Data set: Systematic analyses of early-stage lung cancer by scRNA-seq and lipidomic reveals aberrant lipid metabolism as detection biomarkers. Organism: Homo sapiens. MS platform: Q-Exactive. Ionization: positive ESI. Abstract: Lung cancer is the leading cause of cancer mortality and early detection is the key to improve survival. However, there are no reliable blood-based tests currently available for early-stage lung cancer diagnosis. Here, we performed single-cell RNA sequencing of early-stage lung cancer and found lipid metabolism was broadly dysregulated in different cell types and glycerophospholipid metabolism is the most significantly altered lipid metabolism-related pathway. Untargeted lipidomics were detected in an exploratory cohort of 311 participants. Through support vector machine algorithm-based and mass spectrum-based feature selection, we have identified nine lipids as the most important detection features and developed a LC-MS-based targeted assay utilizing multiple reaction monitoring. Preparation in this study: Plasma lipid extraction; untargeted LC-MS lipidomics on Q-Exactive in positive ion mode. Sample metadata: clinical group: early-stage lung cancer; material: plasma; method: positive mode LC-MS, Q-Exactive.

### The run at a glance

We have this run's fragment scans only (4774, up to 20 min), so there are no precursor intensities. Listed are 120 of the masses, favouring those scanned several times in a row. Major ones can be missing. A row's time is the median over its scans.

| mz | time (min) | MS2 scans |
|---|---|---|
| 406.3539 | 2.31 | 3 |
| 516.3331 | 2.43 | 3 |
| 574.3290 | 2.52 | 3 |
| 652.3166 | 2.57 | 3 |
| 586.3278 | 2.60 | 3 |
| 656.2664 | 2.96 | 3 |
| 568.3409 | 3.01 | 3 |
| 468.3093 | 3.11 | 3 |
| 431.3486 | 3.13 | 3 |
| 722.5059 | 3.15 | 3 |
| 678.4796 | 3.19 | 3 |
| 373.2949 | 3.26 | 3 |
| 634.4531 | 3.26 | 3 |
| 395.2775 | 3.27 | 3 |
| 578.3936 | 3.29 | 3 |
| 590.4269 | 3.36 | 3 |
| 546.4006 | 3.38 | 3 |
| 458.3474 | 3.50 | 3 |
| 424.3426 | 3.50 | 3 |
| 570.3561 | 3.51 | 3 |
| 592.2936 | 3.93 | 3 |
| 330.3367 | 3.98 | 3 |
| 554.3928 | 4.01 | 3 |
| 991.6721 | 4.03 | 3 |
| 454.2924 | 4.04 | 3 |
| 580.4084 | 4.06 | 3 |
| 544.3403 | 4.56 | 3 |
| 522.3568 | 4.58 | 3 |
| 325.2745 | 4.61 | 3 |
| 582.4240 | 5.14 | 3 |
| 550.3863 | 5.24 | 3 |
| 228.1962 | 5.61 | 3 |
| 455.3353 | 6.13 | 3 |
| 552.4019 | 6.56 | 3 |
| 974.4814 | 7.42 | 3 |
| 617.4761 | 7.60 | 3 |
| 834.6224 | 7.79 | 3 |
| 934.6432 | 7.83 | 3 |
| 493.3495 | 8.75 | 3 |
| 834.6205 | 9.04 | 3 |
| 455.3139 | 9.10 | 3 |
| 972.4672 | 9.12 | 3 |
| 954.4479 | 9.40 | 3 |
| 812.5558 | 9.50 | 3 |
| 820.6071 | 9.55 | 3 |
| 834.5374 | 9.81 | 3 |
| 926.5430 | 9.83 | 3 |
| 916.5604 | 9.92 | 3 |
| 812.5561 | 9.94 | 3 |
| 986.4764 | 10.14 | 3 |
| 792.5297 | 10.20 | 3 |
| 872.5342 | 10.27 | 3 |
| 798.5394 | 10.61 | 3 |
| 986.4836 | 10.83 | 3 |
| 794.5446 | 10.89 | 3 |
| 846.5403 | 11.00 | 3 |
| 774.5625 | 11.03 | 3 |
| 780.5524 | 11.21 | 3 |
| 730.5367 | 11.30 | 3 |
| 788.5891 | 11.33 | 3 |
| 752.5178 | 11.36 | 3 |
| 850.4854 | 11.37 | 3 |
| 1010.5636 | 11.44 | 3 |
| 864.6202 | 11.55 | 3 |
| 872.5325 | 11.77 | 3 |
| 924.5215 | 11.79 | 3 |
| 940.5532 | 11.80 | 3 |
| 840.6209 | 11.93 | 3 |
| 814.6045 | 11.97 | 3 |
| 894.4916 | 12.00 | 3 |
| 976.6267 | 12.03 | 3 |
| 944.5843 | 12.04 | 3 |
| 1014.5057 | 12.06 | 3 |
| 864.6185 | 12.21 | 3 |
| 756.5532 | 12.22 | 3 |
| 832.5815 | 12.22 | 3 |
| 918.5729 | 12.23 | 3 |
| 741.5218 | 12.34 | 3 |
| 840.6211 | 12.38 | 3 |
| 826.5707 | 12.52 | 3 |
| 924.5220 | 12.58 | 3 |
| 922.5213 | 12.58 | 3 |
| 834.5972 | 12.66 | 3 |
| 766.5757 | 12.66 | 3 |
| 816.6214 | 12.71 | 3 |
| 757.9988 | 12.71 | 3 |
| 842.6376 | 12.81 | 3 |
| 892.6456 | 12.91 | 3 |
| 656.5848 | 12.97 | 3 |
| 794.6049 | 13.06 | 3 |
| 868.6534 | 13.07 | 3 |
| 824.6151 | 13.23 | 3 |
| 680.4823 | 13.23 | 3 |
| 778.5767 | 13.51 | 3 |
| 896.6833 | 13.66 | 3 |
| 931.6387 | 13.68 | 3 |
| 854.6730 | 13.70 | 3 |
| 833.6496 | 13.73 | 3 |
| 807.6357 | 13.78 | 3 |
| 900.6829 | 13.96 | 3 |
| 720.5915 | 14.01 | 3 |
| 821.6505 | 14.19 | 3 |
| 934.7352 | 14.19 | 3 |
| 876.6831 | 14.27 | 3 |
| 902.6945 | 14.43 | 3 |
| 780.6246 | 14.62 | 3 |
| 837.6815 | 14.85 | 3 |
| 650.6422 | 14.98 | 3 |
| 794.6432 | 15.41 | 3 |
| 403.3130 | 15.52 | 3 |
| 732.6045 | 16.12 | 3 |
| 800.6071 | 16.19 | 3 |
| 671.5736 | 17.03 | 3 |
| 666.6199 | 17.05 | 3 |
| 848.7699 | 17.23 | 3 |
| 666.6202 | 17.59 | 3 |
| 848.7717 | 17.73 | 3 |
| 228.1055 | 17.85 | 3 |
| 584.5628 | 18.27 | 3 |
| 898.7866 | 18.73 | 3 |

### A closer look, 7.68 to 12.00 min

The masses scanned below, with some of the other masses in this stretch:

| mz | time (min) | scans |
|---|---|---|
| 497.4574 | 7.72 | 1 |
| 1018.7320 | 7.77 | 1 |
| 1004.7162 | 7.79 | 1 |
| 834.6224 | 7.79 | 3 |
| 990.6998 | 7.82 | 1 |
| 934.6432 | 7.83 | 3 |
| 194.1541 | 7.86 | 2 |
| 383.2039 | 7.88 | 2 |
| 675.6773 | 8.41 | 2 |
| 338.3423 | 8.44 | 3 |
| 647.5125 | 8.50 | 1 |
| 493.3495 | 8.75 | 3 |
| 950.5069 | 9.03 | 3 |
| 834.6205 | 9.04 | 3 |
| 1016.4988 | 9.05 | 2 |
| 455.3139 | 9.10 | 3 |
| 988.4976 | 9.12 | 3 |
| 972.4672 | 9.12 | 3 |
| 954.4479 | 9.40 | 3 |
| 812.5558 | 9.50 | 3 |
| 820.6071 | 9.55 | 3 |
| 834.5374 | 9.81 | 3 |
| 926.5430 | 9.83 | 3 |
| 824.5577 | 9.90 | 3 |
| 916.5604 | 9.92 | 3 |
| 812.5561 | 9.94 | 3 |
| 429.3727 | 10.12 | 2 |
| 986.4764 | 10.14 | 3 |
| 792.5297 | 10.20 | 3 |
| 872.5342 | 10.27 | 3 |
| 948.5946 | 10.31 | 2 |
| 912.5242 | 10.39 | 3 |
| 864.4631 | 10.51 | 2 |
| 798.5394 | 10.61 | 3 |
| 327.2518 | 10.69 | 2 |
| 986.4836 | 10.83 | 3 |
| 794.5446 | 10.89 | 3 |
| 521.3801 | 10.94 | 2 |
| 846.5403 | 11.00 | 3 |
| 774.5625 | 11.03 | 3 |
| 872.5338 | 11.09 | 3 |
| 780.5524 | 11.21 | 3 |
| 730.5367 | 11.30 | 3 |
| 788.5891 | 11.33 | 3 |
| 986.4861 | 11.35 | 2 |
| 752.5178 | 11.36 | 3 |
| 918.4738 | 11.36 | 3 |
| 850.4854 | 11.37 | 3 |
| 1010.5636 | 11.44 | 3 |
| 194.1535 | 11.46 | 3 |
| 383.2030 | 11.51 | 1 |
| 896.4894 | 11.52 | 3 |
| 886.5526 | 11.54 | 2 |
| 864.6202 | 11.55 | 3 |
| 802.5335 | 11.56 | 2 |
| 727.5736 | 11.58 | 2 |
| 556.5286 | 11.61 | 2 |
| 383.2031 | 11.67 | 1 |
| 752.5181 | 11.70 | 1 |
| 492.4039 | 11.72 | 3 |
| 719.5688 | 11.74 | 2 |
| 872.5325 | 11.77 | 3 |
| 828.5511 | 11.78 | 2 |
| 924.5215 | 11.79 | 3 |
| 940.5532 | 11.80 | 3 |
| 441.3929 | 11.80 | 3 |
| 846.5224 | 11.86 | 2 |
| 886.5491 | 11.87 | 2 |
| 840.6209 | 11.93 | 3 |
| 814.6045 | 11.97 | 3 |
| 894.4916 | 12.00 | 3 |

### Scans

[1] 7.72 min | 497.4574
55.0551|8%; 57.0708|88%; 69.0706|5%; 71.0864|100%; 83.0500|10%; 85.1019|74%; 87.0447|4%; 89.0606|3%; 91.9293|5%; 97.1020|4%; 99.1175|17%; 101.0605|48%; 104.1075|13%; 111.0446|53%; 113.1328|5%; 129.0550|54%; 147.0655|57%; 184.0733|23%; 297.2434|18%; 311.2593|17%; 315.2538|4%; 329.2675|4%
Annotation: Composition C31H61O4+; not identified further. A better scan would help confirm this.
Annotated peaks: m/z 55.0551 C4H7+; m/z 57.0708 C4H9+; m/z 69.0706 C5H9+; m/z 71.0864 C5H11+; m/z 83.0500 C5H7O+; m/z 85.1019 C6H13+; m/z 99.1175 C7H15+; m/z 101.0605 C5H9O2+; m/z 111.0446 C6H7O2+; m/z 113.1328 C8H17+; m/z 129.0550 C6H9O3+; m/z 147.0655 C6H11O4+; m/z 297.2434 C18H33O3+; m/z 311.2593 C19H35O3+ (C12H26O lost)

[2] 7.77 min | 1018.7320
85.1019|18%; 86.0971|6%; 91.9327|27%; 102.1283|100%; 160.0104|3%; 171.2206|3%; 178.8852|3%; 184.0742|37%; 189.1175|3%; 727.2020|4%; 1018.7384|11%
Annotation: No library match. No formula scored well. Small ions: 102.1283 C6H16N+, 86.0971 C5H12N+, 85.1019 C6H13+.

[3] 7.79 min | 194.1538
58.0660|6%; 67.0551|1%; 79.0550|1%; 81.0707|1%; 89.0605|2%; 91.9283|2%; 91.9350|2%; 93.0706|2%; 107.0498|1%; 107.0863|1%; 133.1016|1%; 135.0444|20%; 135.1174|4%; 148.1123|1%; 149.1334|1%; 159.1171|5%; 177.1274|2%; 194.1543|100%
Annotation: C12H20NO+; most likely C12H19NO as [M+H]+. No structure assigned.

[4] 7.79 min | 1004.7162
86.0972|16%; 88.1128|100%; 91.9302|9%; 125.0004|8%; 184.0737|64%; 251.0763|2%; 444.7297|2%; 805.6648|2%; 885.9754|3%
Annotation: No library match. No formula scored well. Small ions: 88.1128 C5H14N+, 86.0972 C5H12N+.

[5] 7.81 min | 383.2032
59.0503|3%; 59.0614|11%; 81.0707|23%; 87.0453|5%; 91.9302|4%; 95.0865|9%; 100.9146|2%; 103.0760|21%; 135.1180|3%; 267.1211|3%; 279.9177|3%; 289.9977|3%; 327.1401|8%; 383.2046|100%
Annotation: Likely Tributyl citrate, CCCCOC(=O)CC(O)(CC(=O)OCCCC)C(=O)OCCCC (C18H32O7, [M+Na]+). A better scan would help confirm this.
Candidates for C18H32O7 [M+Na]+, with the chance of each: 0.73 Tributyl citrate, CCCCOC(=O)CC(O)(CC(=O)OCCCC)C(=O)OCCCC; 0.27 not listed
Annotated peaks: m/z 59.0503 C3H7O+; m/z 81.0707 C6H9+; m/z 87.0453 C4H7O2+; m/z 95.0865 C7H11+; m/z 103.0760 C5H11O2+; m/z 135.1180 C10H15+; m/z 267.1211 C12H20NaO5+ (C6H12O2 lost); m/z 383.2046 precursor

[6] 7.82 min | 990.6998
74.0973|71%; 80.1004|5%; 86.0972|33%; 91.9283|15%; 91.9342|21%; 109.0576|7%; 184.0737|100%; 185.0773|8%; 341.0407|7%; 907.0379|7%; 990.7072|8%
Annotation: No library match. No formula scored well. Small ions: 86.0972 C5H12N+, 74.0973 C4H12N+.

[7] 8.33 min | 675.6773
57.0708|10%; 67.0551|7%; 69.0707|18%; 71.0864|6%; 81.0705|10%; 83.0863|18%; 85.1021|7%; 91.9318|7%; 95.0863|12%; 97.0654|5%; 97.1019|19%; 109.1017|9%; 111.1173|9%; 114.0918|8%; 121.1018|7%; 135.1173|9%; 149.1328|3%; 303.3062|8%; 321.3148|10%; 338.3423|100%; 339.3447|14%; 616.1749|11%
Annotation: Composition C44H87N2O2+; not identified further.
Annotated peaks: m/z 57.0708 C4H9+; m/z 67.0551 C5H7+; m/z 69.0707 C5H9+; m/z 71.0864 C5H11+; m/z 81.0705 C6H9+; m/z 83.0863 C6H11+; m/z 85.1021 C6H13+; m/z 95.0863 C7H11+; m/z 97.0654 C6H9O+; m/z 97.1019 C7H13+; m/z 109.1017 C8H13+; m/z 111.1173 C8H15+; m/z 114.0918 C6H12NO+; m/z 121.1018 C9H13+; m/z 135.1173 C10H15+; m/z 303.3062 C22H39+; m/z 321.3148 C22H41O+; m/z 338.3423 C22H44NO+

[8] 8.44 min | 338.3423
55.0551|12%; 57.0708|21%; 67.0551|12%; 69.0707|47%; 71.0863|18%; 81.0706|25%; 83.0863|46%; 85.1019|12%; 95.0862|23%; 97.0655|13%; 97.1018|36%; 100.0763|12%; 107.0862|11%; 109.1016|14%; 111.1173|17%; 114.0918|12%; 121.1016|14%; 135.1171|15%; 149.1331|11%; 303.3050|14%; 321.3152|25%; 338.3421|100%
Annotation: Composition C22H44NO+; not identified further. May be an in-source fragment.
Annotated peaks: m/z 55.0551 C4H7+; m/z 57.0708 C4H9+; m/z 67.0551 C5H7+; m/z 69.0707 C5H9+; m/z 71.0863 C5H11+; m/z 81.0706 C6H9+; m/z 83.0863 C6H11+; m/z 85.1019 C6H13+; m/z 95.0862 C7H11+; m/z 97.0655 C6H9O+; m/z 97.1018 C7H13+; m/z 100.0763 C5H10NO+; m/z 107.0862 C8H11+; m/z 109.1016 C8H13+; m/z 111.1173 C8H15+; m/z 114.0918 C6H12NO+; m/z 121.1016 C9H13+; m/z 135.1171 C10H15+; m/z 149.1331 C11H17+; m/z 303.3050 C22H39+ (H2O + NH3 lost); m/z 321.3152 C22H41O+ (NH3 lost); m/z 338.3421 precursor

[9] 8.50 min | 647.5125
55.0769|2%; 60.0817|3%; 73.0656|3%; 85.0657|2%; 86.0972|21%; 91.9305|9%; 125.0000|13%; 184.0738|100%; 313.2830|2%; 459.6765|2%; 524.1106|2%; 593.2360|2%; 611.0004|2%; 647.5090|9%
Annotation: Lipid: SM 30:1;O2 (C35H71N2O6P, [M+H]+).
Annotated peaks: m/z 86.0972 C5H12N+; m/z 647.5090 precursor

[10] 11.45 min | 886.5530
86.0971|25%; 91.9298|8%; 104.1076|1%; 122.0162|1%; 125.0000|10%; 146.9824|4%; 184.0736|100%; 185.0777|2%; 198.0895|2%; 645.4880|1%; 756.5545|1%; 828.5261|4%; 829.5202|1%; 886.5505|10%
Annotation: Best ion formula, uncertain: C48H82NNaO10P+. This ion alone may not settle the call.
Annotated peaks: m/z 86.0971 C5H12N+; m/z 146.9824 C2H5NaO4P+

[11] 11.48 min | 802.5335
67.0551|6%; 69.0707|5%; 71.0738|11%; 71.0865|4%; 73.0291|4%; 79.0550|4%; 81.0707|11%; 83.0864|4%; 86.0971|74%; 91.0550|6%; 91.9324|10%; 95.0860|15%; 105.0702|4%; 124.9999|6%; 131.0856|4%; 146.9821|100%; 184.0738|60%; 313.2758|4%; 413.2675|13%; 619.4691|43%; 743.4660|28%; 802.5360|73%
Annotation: Probably PC 36:5, C44H78NO8P, as [M+Na]+.
Annotated peaks: m/z 67.0551 C5H7+; m/z 69.0707 C5H9+; m/z 71.0865 C5H11+; m/z 79.0550 C6H7+; m/z 81.0707 C6H9+; m/z 83.0864 C6H11+; m/z 86.0971 C5H12N+; m/z 91.0550 C7H7+; m/z 95.0860 C7H11+; m/z 105.0702 C8H9+; m/z 146.9821 C2H5NaO4P+; m/z 743.4660 C41H69NaO8P+ (C3H9N lost); m/z 802.5360 precursor

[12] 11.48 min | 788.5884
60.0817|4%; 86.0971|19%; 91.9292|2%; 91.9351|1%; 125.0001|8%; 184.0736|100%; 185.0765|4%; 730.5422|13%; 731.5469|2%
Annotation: Best ion formula, uncertain: C42H83N3O8P+.
Annotated peaks: m/z 86.0971 C5H12N+; m/z 730.5422 C40H77NO8P+ (C2H6N2 lost)

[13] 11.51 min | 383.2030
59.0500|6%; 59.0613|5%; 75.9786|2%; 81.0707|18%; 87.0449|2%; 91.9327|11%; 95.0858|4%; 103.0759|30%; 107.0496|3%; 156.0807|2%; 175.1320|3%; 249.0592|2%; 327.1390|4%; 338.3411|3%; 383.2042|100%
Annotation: Tentatively Tributyl citrate, CCCCOC(=O)CC(O)(CC(=O)OCCCC)C(=O)OCCCC (C18H32O7, [M+Na]+). A better scan would help confirm this.
Candidates for C18H32O7 [M+Na]+, with the chance of each: 0.68 Tributyl citrate, CCCCOC(=O)CC(O)(CC(=O)OCCCC)C(=O)OCCCC; 0.32 not listed
Annotated peaks: m/z 59.0500 C3H7O+; m/z 81.0707 C6H9+; m/z 87.0449 C4H7O2+; m/z 95.0858 C7H11+; m/z 103.0759 C5H11O2+; m/z 107.0496 C7H7O+; m/z 383.2042 precursor

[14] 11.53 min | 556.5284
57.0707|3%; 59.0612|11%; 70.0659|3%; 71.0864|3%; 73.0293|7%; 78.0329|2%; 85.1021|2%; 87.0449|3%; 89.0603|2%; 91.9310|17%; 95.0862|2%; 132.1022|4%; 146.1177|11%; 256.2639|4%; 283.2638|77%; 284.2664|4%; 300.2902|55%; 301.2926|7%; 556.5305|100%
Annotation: Best ion formula, uncertain: C34H70NO4+.
Annotated peaks: m/z 70.0659 C4H8N+; m/z 71.0864 C5H11+; m/z 73.0293 C3H5O2+; m/z 132.1022 C6H14NO2+; m/z 146.1177 C7H16NO2+; m/z 256.2639 C16H34NO+; m/z 283.2638 C18H35O2+; m/z 300.2902 C18H38NO2+; m/z 556.5305 precursor

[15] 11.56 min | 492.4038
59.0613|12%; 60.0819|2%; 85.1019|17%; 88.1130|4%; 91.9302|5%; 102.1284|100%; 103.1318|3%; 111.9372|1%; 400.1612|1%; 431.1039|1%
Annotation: Best ion formula, uncertain: C30H54NO4+.
Annotated peaks: m/z 85.1019 C6H13+

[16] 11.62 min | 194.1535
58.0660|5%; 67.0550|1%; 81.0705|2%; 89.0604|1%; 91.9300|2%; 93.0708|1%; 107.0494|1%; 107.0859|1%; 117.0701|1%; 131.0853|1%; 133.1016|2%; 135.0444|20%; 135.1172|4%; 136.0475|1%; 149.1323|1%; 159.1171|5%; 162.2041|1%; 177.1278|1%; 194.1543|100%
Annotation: C12H20NO+; most likely C12H19NO as [M+H]+. No structure assigned.

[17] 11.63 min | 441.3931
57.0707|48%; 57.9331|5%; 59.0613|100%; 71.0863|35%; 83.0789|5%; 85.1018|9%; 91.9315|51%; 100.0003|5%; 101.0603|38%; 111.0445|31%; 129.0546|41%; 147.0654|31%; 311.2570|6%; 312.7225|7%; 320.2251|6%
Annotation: C27H53O4+; most likely C27H52O4 as [M+H]+. No structure assigned.
Candidates for C27H52O4 [M+H]+, with the chance of each: 0.14 CCCCCCCCCCCCCOC(=O)CCCCC(=O)OCCCCCCCC (in silico); 0.86 not listed
Annotated peaks: m/z 57.0707 C4H9+; m/z 71.0863 C5H11+; m/z 85.1018 C6H13+; m/z 101.0603 C5H9O2+; m/z 111.0445 C6H7O2+; m/z 129.0546 C6H9O3+; m/z 147.0654 C6H11O4+

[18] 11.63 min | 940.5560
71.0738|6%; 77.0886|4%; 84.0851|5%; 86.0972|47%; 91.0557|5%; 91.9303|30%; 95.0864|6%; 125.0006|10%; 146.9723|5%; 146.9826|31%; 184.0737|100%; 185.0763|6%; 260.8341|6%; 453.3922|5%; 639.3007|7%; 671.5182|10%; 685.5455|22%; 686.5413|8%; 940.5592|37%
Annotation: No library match. No formula scored well. Small ions: 95.0864 C7H11+, 86.0972 C5H12N+.

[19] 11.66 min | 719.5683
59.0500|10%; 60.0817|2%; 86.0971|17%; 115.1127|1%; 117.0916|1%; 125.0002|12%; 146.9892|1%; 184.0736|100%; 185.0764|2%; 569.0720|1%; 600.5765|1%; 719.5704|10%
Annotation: C39H80N2O7P+; most likely C39H79N2O7P as [M+H]+. No structure assigned.
Annotated peaks: m/z 59.0500 C3H7O+; m/z 86.0971 C5H12N+; m/z 125.0002 C2H6O4P+; m/z 719.5704 precursor

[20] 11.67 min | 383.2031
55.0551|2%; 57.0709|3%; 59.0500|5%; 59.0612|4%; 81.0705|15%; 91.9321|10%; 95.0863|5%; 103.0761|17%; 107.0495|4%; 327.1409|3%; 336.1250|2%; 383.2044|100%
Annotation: Likely Tributyl citrate, CCCCOC(=O)CC(O)(CC(=O)OCCCC)C(=O)OCCCC (C18H32O7, [M+Na]+). A better scan would help confirm this.
Candidates for C18H32O7 [M+Na]+, with the chance of each: 0.71 Tributyl citrate, CCCCOC(=O)CC(O)(CC(=O)OCCCC)C(=O)OCCCC; 0.29 not listed
Annotated peaks: m/z 55.0551 C4H7+; m/z 57.0709 C4H9+; m/z 59.0500 C3H7O+; m/z 81.0705 C6H9+; m/z 95.0863 C7H11+; m/z 103.0761 C5H11O2+; m/z 107.0495 C7H7O+; m/z 327.1409 C14H24NaO7+ (C4H8 lost); m/z 383.2044 precursor

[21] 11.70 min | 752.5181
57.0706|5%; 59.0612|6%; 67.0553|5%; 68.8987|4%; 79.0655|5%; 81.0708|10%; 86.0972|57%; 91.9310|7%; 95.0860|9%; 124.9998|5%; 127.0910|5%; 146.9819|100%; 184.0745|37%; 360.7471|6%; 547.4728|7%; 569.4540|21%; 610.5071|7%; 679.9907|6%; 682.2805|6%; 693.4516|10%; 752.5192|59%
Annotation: C40H76NNaO8P+; most likely C40H76NO8P as [M+Na]+. No structure assigned.
Annotated peaks: m/z 57.0706 C4H9+; m/z 67.0553 C5H7+; m/z 81.0708 C6H9+; m/z 86.0972 C5H12N+; m/z 95.0860 C7H11+; m/z 146.9819 C2H5NaO4P+; m/z 693.4516 C37H67NaO8P+ (C3H9N lost); m/z 752.5192 precursor

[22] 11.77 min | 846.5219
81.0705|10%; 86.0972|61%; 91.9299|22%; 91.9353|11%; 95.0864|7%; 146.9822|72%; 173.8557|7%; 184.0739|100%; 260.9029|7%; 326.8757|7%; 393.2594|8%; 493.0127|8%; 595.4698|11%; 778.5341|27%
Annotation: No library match. No formula scored well. Small ions: 95.0864 C7H11+, 86.0972 C5H12N+, 81.0705 C6H9+.

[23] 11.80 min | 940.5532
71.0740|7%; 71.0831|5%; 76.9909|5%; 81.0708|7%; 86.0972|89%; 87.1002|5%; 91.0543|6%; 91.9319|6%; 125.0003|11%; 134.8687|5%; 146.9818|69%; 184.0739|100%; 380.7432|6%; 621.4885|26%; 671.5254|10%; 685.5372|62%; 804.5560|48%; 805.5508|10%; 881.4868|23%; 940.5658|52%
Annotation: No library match. No formula scored well. Mass differences fit C3H9N to 881.4868. Small ions: 91.0543 C7H7+, 86.0972 C5H12N+, 81.0708 C6H9+.

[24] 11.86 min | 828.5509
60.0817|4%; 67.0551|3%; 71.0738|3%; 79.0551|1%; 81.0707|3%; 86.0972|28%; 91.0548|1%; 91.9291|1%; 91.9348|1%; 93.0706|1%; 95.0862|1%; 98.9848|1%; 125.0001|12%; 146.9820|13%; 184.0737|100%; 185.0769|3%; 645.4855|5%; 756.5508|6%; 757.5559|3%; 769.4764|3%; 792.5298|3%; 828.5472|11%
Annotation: Best ion formula, uncertain: C46H80NNaO8P+.
Annotated peaks: m/z 86.0972 C5H12N+; m/z 146.9820 C2H5NaO4P+; m/z 828.5472 precursor

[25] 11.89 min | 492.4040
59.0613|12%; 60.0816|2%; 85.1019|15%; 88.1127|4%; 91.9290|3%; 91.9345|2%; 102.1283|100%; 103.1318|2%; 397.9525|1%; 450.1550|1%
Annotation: Best ion formula, uncertain: C30H54NO4+.
Annotated peaks: m/z 85.1019 C6H13+

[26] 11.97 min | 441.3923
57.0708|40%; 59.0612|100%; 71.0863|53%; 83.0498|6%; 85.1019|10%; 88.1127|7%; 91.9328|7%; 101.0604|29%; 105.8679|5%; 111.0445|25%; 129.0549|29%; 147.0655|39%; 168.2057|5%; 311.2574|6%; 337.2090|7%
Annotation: C27H53O4+; most likely C27H52O4 as [M+H]+. No structure assigned.
Candidates for C27H52O4 [M+H]+, with the chance of each: 0.14 CCCCCCCCCCCCCOC(=O)CCCCC(=O)OCCCCCCCC (in silico); 0.86 not listed
Annotated peaks: m/z 57.0708 C4H9+; m/z 71.0863 C5H11+; m/z 83.0498 C5H7O+; m/z 85.1019 C6H13+; m/z 101.0604 C5H9O2+; m/z 111.0445 C6H7O2+; m/z 129.0549 C6H9O3+; m/z 147.0655 C6H11O4+; m/z 311.2574 C19H35O3+ (C8H18O lost)

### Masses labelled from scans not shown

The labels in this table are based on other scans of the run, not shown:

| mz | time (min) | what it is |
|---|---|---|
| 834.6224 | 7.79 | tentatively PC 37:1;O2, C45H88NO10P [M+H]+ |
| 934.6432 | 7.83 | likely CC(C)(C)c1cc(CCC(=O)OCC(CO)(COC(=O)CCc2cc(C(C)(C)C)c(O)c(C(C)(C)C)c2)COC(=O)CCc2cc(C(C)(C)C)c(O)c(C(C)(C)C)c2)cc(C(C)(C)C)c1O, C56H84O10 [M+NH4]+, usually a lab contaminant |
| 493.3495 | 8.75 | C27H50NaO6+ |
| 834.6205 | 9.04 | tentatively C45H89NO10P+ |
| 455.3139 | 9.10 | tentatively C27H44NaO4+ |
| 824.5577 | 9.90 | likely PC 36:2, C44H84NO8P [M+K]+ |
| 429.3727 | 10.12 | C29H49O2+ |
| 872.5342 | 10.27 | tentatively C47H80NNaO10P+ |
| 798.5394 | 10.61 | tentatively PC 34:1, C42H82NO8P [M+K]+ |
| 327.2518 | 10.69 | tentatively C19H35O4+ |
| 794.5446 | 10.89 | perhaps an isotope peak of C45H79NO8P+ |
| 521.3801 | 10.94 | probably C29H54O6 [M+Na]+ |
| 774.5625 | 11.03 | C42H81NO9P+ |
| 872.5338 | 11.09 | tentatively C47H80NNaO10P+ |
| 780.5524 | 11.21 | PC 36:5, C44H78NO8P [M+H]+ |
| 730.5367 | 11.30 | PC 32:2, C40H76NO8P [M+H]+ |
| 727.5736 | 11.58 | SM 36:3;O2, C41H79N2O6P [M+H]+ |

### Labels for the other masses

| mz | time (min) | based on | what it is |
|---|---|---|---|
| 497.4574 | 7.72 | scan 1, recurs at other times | probably C31H61O4+ (perhaps background, or a peak's tail) |
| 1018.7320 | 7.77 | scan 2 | unassigned |
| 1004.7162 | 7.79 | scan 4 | unassigned |
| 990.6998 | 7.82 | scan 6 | unassigned |
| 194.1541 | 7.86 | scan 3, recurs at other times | probably C12H19NO [M+H]+ (perhaps background, or a peak's tail) |
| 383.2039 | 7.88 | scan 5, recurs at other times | likely Tributyl citrate, C18H32O7 [M+Na]+, usually a lab contaminant (perhaps background, or a peak's tail) |
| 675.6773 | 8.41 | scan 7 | C44H87N2O2+ |
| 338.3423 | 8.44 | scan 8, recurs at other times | C22H44NO+ (perhaps background, or a peak's tail) |
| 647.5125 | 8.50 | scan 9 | SM 30:1;O2, C35H71N2O6P [M+H]+ |
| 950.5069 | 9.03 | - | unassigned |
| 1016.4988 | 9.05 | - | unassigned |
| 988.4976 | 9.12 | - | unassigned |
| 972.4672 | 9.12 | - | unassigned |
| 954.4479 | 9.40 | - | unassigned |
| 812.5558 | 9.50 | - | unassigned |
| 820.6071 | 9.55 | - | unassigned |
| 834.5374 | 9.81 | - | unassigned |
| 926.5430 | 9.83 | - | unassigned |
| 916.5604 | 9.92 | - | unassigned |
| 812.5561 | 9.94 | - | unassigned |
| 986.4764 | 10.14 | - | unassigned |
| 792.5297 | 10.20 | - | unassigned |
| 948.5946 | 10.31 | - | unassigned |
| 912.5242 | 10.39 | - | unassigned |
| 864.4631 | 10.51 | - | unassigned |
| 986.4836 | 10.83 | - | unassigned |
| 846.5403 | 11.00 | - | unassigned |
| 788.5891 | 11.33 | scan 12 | tentatively C42H83N3O8P+ |
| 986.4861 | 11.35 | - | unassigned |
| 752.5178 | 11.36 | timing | probably [M+Na]+ of the molecule that gives 730.5367 (PC 32:2) |
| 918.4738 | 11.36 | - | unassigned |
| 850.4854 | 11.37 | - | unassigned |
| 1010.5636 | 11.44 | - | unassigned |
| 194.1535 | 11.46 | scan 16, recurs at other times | probably C12H19NO [M+H]+ (perhaps background, or a peak's tail) |
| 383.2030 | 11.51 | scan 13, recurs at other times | tentatively Tributyl citrate, C18H32O7 [M+Na]+, usually a lab contaminant (perhaps background, or a peak's tail) |
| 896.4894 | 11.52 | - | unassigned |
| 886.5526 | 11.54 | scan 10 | tentatively C48H82NNaO10P+ |
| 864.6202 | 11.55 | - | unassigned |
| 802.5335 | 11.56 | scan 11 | likely PC 36:5, C44H78NO8P [M+Na]+ |
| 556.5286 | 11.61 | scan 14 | tentatively C34H70NO4+ |
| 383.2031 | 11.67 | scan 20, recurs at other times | likely Tributyl citrate, C18H32O7 [M+Na]+, usually a lab contaminant (perhaps background, or a peak's tail) |
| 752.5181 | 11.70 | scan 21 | probably C40H76NO8P [M+Na]+ |
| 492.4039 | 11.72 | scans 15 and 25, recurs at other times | tentatively C30H54NO4+ (perhaps background, or a peak's tail) |
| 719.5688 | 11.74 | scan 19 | probably C39H79N2O7P [M+H]+ |
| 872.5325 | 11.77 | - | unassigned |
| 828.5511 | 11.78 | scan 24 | tentatively C46H80NNaO8P+ |
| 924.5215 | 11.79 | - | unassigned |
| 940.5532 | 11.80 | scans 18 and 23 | unassigned |
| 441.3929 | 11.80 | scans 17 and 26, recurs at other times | probably C27H52O4 [M+H]+ (perhaps background, or a peak's tail) |
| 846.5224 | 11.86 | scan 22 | unassigned |
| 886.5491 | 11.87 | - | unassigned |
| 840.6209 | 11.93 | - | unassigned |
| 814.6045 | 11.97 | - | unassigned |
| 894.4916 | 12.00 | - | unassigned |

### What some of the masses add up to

- At 11.30 min, 2 masses probably come from one molecule, PC 32:2 (C40H76NO8P): 730.5367 [M+H]+ and 752.5178 [M+Na]+.